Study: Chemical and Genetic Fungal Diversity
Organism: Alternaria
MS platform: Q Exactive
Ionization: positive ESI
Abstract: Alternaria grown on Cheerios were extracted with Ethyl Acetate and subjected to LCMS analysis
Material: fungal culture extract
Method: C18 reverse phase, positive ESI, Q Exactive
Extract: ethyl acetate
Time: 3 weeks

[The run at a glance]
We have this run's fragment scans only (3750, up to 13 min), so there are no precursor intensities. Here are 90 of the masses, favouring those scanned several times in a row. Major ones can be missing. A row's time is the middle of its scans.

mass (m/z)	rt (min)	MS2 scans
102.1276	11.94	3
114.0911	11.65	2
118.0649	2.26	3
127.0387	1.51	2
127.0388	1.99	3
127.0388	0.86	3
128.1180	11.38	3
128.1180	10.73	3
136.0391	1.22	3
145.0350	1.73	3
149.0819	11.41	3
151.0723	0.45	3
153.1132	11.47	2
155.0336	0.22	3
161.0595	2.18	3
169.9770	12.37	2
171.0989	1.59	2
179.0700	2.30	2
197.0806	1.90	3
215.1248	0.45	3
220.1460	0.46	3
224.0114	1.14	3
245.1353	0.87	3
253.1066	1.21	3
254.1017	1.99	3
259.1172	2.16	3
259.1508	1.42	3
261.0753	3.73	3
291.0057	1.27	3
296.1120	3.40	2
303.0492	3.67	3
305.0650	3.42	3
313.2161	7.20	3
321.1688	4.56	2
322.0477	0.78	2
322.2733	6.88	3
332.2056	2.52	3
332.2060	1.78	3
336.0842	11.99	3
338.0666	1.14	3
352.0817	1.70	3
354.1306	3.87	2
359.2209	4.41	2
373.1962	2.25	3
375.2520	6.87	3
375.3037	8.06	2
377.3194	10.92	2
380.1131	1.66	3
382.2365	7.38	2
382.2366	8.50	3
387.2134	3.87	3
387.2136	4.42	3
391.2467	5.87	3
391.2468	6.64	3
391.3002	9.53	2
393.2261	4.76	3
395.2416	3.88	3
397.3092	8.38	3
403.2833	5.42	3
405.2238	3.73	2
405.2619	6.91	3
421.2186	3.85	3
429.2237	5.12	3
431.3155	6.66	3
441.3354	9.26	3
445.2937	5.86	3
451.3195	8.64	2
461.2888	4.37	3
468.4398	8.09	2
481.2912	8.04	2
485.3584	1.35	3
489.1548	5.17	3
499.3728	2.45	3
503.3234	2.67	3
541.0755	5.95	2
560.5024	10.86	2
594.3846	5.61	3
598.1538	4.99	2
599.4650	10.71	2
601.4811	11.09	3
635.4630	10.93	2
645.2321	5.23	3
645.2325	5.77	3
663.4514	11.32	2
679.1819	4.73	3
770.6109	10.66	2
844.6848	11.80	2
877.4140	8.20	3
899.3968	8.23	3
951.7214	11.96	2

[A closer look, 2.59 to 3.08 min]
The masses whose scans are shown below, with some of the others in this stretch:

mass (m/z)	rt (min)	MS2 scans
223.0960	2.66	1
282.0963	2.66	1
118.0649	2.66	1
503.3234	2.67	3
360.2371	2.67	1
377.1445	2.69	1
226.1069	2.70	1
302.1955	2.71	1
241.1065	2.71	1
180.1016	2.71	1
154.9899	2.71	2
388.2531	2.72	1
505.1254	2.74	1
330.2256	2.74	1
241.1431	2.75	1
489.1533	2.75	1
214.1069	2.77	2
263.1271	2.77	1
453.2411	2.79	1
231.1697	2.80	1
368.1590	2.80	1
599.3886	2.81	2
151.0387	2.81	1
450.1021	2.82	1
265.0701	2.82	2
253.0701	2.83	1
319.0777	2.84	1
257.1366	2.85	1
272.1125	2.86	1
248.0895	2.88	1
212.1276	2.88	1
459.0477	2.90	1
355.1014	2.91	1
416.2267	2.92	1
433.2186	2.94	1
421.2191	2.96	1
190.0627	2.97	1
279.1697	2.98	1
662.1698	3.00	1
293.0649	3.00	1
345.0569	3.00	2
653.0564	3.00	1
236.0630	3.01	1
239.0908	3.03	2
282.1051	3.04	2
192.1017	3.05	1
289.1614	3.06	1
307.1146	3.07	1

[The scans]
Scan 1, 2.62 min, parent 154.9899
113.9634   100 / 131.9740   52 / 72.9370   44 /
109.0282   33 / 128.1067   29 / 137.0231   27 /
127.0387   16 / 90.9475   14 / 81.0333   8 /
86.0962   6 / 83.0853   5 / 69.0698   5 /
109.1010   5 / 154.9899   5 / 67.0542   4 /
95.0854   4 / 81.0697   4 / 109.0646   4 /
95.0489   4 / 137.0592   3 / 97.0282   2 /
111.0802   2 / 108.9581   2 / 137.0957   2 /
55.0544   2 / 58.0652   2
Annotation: Probably not a sample metabolite as such: iron adduct ion, FeC4H7N2O+. Estimated probability 0.93.

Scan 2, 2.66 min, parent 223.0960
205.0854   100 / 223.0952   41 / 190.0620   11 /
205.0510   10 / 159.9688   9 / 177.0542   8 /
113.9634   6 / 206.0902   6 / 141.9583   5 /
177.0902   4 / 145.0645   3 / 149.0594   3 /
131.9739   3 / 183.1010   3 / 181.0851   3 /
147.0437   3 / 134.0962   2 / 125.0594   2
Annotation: Likely formula C12H14O4 ([M+H]+, ion C12H15O4+). Estimated probability 0.94.
Peak assignments: m/z 177.0542 C10H9O3+ | m/z 190.0620 C11H10O3+• | m/z 205.0854 C12H13O3+ | m/z 223.0952 C12H15O4+ (precursor)

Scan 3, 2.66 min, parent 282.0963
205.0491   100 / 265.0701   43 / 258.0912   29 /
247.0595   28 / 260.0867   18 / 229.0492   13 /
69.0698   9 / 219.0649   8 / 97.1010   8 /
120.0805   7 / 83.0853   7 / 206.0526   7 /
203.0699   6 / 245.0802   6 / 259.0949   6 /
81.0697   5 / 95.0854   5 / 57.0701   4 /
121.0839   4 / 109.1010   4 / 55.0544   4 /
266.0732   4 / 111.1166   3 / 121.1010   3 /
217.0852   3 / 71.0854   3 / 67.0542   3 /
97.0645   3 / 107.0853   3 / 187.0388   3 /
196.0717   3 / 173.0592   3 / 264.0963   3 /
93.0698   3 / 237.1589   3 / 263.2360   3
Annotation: Likely formula C13H12O6 ([M+NH4]+, ion C13H16NO6+). Estimated probability 0.91.
Peak assignments: m/z 57.0701 C4H9+ | m/z 69.0698 C5H9+ | m/z 81.0697 C6H9+ | m/z 83.0853 C6H11+ | m/z 95.0854 C7H11+ | m/z 97.1010 C7H13+ | m/z 203.0699 C12H11O3+ | m/z 205.0491 C11H9O4+ | m/z 219.0649 C12H11O4+ | m/z 229.0492 C13H9O4+ | m/z 247.0595 C13H11O5+ | m/z 265.0701 C13H13O6+

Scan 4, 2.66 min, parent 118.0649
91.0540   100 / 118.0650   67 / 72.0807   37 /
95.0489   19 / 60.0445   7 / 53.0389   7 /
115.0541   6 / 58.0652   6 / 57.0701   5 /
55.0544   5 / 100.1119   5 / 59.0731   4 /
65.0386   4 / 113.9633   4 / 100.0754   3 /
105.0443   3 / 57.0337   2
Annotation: The ion is C8H8N+. Estimated probability 1.00.
Peak assignments: m/z 53.0389 C4H5+ | m/z 91.0540 C7H7+ | m/z 118.0650 C8H8N+ (precursor)

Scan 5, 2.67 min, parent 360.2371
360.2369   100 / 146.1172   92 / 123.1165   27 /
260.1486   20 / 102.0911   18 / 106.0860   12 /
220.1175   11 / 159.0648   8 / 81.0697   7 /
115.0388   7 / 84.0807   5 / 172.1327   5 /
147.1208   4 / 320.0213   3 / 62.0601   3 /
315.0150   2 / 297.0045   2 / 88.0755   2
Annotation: Likely formula C18H33NO6 ([M+H]+, ion C18H34NO6+). Estimated probability 0.96.
Peak assignments: m/z 81.0697 C6H9+ | m/z 84.0807 C5H10N+ | m/z 102.0911 C5H12NO+ | m/z 106.0860 C4H12NO2+ | m/z 115.0388 C5H7O3+ | m/z 123.1165 C9H15+ | m/z 146.1172 C7H16NO2+ | m/z 159.0648 C7H11O4+ | m/z 172.1327 C9H18NO2+ | m/z 220.1175 C9H18NO5+ | m/z 260.1486 C12H22NO5+ | m/z 360.2369 C18H34NO6+ (precursor)
Ranked candidates for C18H33NO6 [M+H]+: COC(=O)CCC(=O)OC1CC(C)(C)N(OCC(C)(C)O)C(C)(C)C1: 4% | CC(C)(O)CON1C(C)(C)CC(OC(=O)CCCC(=O)O)CC1(C)C: 3% | CC1(C)CC(O)CC(C)(C)N1CCOCCOC(=O)CCCC(=O)O (in silico): 3% | other: 90%

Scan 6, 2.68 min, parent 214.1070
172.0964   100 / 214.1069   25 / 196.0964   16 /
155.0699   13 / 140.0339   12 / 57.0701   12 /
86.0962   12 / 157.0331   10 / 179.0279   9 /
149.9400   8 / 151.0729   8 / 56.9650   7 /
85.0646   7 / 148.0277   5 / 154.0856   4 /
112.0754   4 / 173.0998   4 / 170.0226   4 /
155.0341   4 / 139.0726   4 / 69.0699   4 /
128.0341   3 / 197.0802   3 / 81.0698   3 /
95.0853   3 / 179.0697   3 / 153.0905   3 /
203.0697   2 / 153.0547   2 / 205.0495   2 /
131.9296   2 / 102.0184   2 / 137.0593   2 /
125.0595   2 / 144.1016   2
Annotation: The ion is C10H16NO4+. Estimated probability 1.00.
Peak assignments: m/z 57.0701 C4H9+ | m/z 85.0646 C5H9O+ | m/z 86.0962 C5H12N+ | m/z 112.0754 C6H10NO+ | m/z 140.0339 C6H6NO3+ | m/z 154.0856 C8H12NO2+ | m/z 155.0699 C8H11O3+ | m/z 172.0964 C8H14NO3+ | m/z 196.0964 C10H14NO3+ | m/z 214.1069 C10H16NO4+ (precursor)

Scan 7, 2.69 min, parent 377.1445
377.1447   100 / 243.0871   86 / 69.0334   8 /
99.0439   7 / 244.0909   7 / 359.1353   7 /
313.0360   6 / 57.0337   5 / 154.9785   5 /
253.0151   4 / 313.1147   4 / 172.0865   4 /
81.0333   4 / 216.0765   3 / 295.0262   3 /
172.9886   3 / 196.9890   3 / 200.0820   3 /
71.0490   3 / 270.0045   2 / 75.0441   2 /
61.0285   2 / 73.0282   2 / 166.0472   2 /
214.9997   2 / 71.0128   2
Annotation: Putatively Riboflavin (C17H20N4O6, [M+H]+): Cc1cc2nc3c(O)nc(=O)nc-3n(CC(O)C(O)C(O)CO)c2cc1C.
Peak assignments: m/z 57.0337 C3H5O+ | m/z 61.0285 C2H5O2+ | m/z 69.0334 C4H5O+ | m/z 71.0128 C3H3O2+ | m/z 71.0490 C4H7O+ | m/z 73.0282 C3H5O2+ | m/z 75.0441 C3H7O2+ | m/z 81.0333 C5H5O+ | m/z 99.0439 C5H7O2+ | m/z 172.0865 C10H10N3+ | m/z 200.0820 C11H10N3O+ | m/z 216.0765 C11H10N3O2+ | m/z 243.0871 C12H11N4O2+ (piece *n1c2nc(=O)nc(O)c-2nc2cc(C)c(C)cc21) | m/z 359.1353 C17H19N4O5+ | m/z 377.1447 C17H21N4O6+ (precursor)

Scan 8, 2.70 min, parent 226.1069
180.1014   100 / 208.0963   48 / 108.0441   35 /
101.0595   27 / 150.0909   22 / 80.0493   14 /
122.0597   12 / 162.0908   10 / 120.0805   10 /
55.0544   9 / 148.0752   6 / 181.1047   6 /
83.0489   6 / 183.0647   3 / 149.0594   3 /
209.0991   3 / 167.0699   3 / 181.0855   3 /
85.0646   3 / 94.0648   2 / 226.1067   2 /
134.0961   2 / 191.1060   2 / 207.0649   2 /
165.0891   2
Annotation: Likely formula C11H15NO4 ([M+H]+, ion C11H16NO4+). Estimated probability 1.00.
Peak assignments: m/z 55.0544 C4H7+ | m/z 80.0493 C5H6N+ | m/z 83.0489 C5H7O+ | m/z 101.0595 C5H9O2+ | m/z 108.0441 C6H6NO+ | m/z 120.0805 C8H10N+ | m/z 122.0597 C7H8NO+ | m/z 148.0752 C9H10NO+ | m/z 150.0909 C9H12NO+ | m/z 162.0908 C10H12NO+ | m/z 180.1014 C10H14NO2+ | m/z 208.0963 C11H14NO3+ | m/z 226.1067 C11H16NO4+ (precursor)
Ranked candidates for C11H15NO4 [M+H]+: 5-[2-formyl-5-(hydroxymethyl)pyrrol-1-yl]pentanoic acid, O=Cc1ccc(CO)n1CCCCC(=O)O (in silico): 11% | other: 89%

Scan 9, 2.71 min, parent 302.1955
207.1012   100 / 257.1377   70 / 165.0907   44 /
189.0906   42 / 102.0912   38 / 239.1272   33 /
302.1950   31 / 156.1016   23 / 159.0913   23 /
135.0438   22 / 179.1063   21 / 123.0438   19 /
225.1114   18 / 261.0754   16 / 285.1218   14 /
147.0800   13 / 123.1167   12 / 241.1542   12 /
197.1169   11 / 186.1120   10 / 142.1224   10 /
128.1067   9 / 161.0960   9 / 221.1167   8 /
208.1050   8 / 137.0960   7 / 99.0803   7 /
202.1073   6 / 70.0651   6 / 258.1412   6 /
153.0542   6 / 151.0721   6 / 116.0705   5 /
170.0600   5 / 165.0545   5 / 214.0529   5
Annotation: The ion is C15H28NO5+. Estimated probability 0.93.
Peak assignments: m/z 99.0803 C6H11O+ | m/z 123.0438 C7H7O2+ | m/z 123.1167 C9H15+ | m/z 135.0438 C8H7O2+ | m/z 137.0960 C9H13O+ | m/z 147.0800 C10H11O+ | m/z 153.0542 C8H9O3+ | m/z 156.1016 C8H14NO2+ | m/z 161.0960 C11H13O+ | m/z 165.0545 C9H9O3+ | m/z 165.0907 C10H13O2+ | m/z 186.1120 C9H16NO3+ | m/z 189.0906 C12H13O2+ | m/z 197.1169 C11H17O3+ | m/z 202.1073 C9H16NO4+ | m/z 207.1012 C12H15O3+ | m/z 221.1167 C13H17O3+ | m/z 225.1114 C12H17O4+ | m/z 239.1272 C13H19O4+ | m/z 257.1377 C13H21O5+ | m/z 302.1950 C15H28NO5+ (precursor)

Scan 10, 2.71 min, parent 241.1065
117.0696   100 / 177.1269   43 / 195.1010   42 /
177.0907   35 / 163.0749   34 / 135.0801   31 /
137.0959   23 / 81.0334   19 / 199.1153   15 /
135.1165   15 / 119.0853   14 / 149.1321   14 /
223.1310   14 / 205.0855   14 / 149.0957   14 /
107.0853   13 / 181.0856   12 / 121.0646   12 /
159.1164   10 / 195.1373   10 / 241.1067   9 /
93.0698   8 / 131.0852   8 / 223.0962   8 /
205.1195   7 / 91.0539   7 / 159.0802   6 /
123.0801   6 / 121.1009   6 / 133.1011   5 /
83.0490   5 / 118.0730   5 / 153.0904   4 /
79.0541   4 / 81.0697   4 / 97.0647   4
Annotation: Likely formula C12H16O5 ([M+H]+, ion C12H17O5+). Estimated probability 0.95.
Peak assignments: m/z 79.0541 C6H7+ | m/z 81.0334 C5H5O+ | m/z 83.0490 C5H7O+ | m/z 91.0539 C7H7+ | m/z 93.0698 C7H9+ | m/z 107.0853 C8H11+ | m/z 117.0696 C9H9+ | m/z 119.0853 C9H11+ | m/z 121.0646 C8H9O+ | m/z 123.0801 C8H11O+ | m/z 131.0852 C10H11+ | m/z 133.1011 C10H13+ | m/z 135.0801 C9H11O+ | m/z 135.1165 C10H15+ | m/z 137.0959 C9H13O+ | m/z 149.0957 C10H13O+ | m/z 153.0904 C9H13O2+ | m/z 159.0802 C11H11O+ | m/z 163.0749 C10H11O2+ | m/z 177.0907 C11H13O2+ | m/z 181.0856 C10H13O3+ | m/z 195.1010 C11H15O3+ | m/z 205.0855 C12H13O3+ | m/z 223.0962 C12H15O4+ | m/z 241.1067 C12H17O5+ (precursor)
Ranked candidates for C12H16O5 [M+H]+: 2-carboxyethyl-5-furanpentanoic acid, O=C(O)CCCCc1ccc(CCC(=O)O)o1: 18% | 3-methyl-5-carboxypropyl-2-furanpropanoic acid, Cc1cc(CCCC(=O)O)oc1CCC(=O)O: 4% | other: 78%

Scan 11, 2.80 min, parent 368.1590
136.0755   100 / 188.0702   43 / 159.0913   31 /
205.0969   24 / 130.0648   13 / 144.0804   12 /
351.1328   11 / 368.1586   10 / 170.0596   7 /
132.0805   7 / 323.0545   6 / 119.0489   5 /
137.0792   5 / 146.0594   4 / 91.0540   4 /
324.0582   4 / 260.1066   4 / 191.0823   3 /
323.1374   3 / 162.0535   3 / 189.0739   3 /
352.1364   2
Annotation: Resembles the [M+H]+ spectrum of H-phe-trp-oh (NC(Cc1ccccc1)C(=O)NC(Cc1c[nH]c2ccccc12)C(=O)O, m/z 352.1656); the precursor differs by +O. (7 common, 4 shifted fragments) Formula C20H21N3O4, [M+H]+. The formula is firmer than the structure.
Peak assignments: m/z 119.0489 C8H7O+ | m/z 130.0648 C9H8N+ | m/z 132.0805 C9H10N+ | m/z 136.0755 C8H10NO+ | m/z 144.0804 C10H10N+ | m/z 146.0594 C9H8NO+ | m/z 159.0913 C10H11N2+ | m/z 188.0702 C11H10NO2+ | m/z 205.0969 C11H13N2O2+ | m/z 368.1586 C20H22N3O4+ (precursor)

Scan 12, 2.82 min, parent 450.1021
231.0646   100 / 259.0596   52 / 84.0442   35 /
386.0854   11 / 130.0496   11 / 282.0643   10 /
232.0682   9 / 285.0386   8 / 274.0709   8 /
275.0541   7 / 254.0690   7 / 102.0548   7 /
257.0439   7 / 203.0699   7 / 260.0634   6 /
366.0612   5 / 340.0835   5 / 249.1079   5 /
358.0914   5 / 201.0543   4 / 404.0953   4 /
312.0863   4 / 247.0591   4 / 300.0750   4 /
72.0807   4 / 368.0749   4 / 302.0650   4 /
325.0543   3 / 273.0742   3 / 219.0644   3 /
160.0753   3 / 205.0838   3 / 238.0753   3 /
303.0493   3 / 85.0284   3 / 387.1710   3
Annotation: Likely formula C20H19NO11 ([M+H]+, ion C20H20NO11+). Estimated probability 0.96.
Peak assignments: m/z 84.0442 C4H6NO+ | m/z 102.0548 C4H8NO2+ | m/z 130.0496 C5H8NO3+ | m/z 201.0543 C12H9O3+ | m/z 203.0699 C12H11O3+ | m/z 231.0646 C13H11O4+ | m/z 247.0591 C13H11O5+ | m/z 257.0439 C14H9O5+ | m/z 259.0596 C14H11O5+ | m/z 274.0709 C14H12NO5+ | m/z 275.0541 C14H11O6+ | m/z 285.0386 C15H9O6+ | m/z 312.0863 C17H14NO5+ | m/z 358.0914 C18H16NO7+ | m/z 366.0612 C19H12NO7+ | m/z 386.0854 C19H16NO8+

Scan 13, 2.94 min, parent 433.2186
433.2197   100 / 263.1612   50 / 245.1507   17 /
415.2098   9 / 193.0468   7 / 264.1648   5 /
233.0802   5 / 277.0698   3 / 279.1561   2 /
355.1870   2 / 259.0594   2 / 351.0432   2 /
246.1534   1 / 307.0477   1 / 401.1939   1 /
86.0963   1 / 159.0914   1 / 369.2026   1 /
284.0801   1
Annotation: Likely formula C22H34O7 ([M+Na]+, ion C22H34NaO7+). Estimated probability 0.91.
Peak assignments: m/z 193.0468 C8H10NaO4+ | m/z 233.0802 C13H13O4+ | m/z 245.1507 C14H22NaO2+ | m/z 263.1612 C14H24NaO3+ | m/z 433.2197 C22H34NaO7+ (precursor)

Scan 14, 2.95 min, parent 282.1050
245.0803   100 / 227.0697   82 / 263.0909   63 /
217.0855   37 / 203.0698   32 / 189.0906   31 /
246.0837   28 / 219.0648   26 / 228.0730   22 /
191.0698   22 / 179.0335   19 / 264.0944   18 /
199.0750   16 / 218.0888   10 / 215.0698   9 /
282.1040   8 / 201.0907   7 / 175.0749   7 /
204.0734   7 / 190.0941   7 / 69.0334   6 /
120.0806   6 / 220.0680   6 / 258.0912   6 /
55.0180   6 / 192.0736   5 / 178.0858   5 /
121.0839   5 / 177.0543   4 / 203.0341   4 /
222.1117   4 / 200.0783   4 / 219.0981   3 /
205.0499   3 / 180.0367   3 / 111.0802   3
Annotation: Fragments with one fitting formula: 69.0334 C4H5O+, 55.0180 C3H3O+. No confident formula. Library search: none.

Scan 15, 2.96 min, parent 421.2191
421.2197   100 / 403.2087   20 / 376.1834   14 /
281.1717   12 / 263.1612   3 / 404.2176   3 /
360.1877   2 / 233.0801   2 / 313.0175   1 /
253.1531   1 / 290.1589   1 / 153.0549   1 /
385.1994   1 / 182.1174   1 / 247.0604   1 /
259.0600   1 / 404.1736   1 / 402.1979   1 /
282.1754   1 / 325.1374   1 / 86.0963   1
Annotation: Best ion formula, uncertain: C21H34NaO7+. Estimated probability 0.81.
Peak assignments: m/z 153.0549 C8H9O3+ | m/z 263.1612 C14H24NaO3+ | m/z 281.1717 C14H26NaO4+ | m/z 403.2087 C21H32NaO6+ | m/z 421.2197 C21H34NaO7+ (precursor)

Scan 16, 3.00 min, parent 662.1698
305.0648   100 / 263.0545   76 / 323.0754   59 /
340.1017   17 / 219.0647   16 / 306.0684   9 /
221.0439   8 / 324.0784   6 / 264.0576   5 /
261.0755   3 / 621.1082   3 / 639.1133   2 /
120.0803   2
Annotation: Likely formula C15H14O8 ([2M+NH4]+, ion C30H32NO16+). This ion alone may not settle the call. Estimated probability 0.90.
Peak assignments: m/z 219.0647 C12H11O4+ | m/z 221.0439 C11H9O5+ | m/z 263.0545 C13H11O6+ | m/z 305.0648 C15H13O7+ | m/z 323.0754 C15H15O8+ | m/z 340.1017 C15H18NO8+

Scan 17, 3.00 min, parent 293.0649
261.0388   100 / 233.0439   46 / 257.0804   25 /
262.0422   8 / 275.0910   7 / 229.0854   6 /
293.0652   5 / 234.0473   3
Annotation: Likely formula C14H12O7 ([M+H]+, ion C14H13O7+). Estimated probability 0.91.
Peak assignments: m/z 233.0439 C12H9O5+ | m/z 261.0388 C13H9O6+ | m/z 293.0652 C14H13O7+ (precursor)

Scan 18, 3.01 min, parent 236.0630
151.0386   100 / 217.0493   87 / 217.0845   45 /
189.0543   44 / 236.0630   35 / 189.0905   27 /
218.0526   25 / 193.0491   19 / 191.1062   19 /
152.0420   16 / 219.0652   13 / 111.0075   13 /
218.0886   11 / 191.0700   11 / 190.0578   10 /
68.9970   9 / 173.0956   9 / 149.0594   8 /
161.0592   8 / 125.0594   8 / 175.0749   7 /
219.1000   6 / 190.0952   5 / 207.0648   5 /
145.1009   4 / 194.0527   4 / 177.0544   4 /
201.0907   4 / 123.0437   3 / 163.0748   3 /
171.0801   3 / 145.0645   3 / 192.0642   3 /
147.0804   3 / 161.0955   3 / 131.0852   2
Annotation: Likely formula C12H10O5 ([M+H]+, ion C12H11O5+). What was isolated is the M+1 isotope of that ion. Estimated probability 0.80.

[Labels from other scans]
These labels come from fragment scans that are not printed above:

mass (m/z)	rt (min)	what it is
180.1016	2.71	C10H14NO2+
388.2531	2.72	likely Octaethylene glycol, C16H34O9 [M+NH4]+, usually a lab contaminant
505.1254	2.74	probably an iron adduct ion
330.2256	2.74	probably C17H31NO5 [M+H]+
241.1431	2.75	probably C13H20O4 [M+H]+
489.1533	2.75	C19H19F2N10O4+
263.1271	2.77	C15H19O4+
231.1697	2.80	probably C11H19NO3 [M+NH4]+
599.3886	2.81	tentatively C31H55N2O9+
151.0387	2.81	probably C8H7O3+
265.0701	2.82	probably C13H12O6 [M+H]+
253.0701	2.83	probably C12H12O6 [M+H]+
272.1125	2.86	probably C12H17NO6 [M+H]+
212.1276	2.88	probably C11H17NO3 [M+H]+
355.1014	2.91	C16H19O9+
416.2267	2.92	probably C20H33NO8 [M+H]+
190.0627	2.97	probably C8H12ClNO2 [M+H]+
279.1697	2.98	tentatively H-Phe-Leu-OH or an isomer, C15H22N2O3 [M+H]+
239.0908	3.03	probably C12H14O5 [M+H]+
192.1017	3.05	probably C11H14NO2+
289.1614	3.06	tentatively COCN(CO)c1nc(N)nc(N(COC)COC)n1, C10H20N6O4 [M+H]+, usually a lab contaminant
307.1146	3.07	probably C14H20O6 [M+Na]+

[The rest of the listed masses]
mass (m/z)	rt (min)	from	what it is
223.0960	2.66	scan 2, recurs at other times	probably C12H14O4 [M+H]+ (perhaps background, or a peak's tail)
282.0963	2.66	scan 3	probably C13H12O6 [M+NH4]+
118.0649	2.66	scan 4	C8H8N+
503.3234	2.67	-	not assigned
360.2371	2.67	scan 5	probably C18H33NO6 [M+H]+
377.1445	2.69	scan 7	putatively Riboflavin, C17H20N4O6 [M+H]+
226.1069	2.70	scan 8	probably C11H15NO4 [M+H]+
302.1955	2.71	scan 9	C15H28NO5+
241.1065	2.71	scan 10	probably C12H16O5 [M+H]+
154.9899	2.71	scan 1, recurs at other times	probably an iron adduct ion (perhaps background, or a peak's tail)
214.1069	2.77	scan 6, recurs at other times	C10H16NO4+ (perhaps background, or a peak's tail)
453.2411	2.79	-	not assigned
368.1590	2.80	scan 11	probably C20H21N3O4 [M+H]+
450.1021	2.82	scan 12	probably C20H19NO11 [M+H]+
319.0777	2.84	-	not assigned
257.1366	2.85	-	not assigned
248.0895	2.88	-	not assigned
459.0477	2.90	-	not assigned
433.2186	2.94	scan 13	probably C22H34O7 [M+Na]+
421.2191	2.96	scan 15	tentatively C21H34NaO7+
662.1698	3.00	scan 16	probably C15H14O8 [2M+NH4]+
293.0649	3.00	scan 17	probably C14H12O7 [M+H]+
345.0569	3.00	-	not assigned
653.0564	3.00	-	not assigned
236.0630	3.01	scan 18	perhaps an isotope peak of C12H11O5+
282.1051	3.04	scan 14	not assigned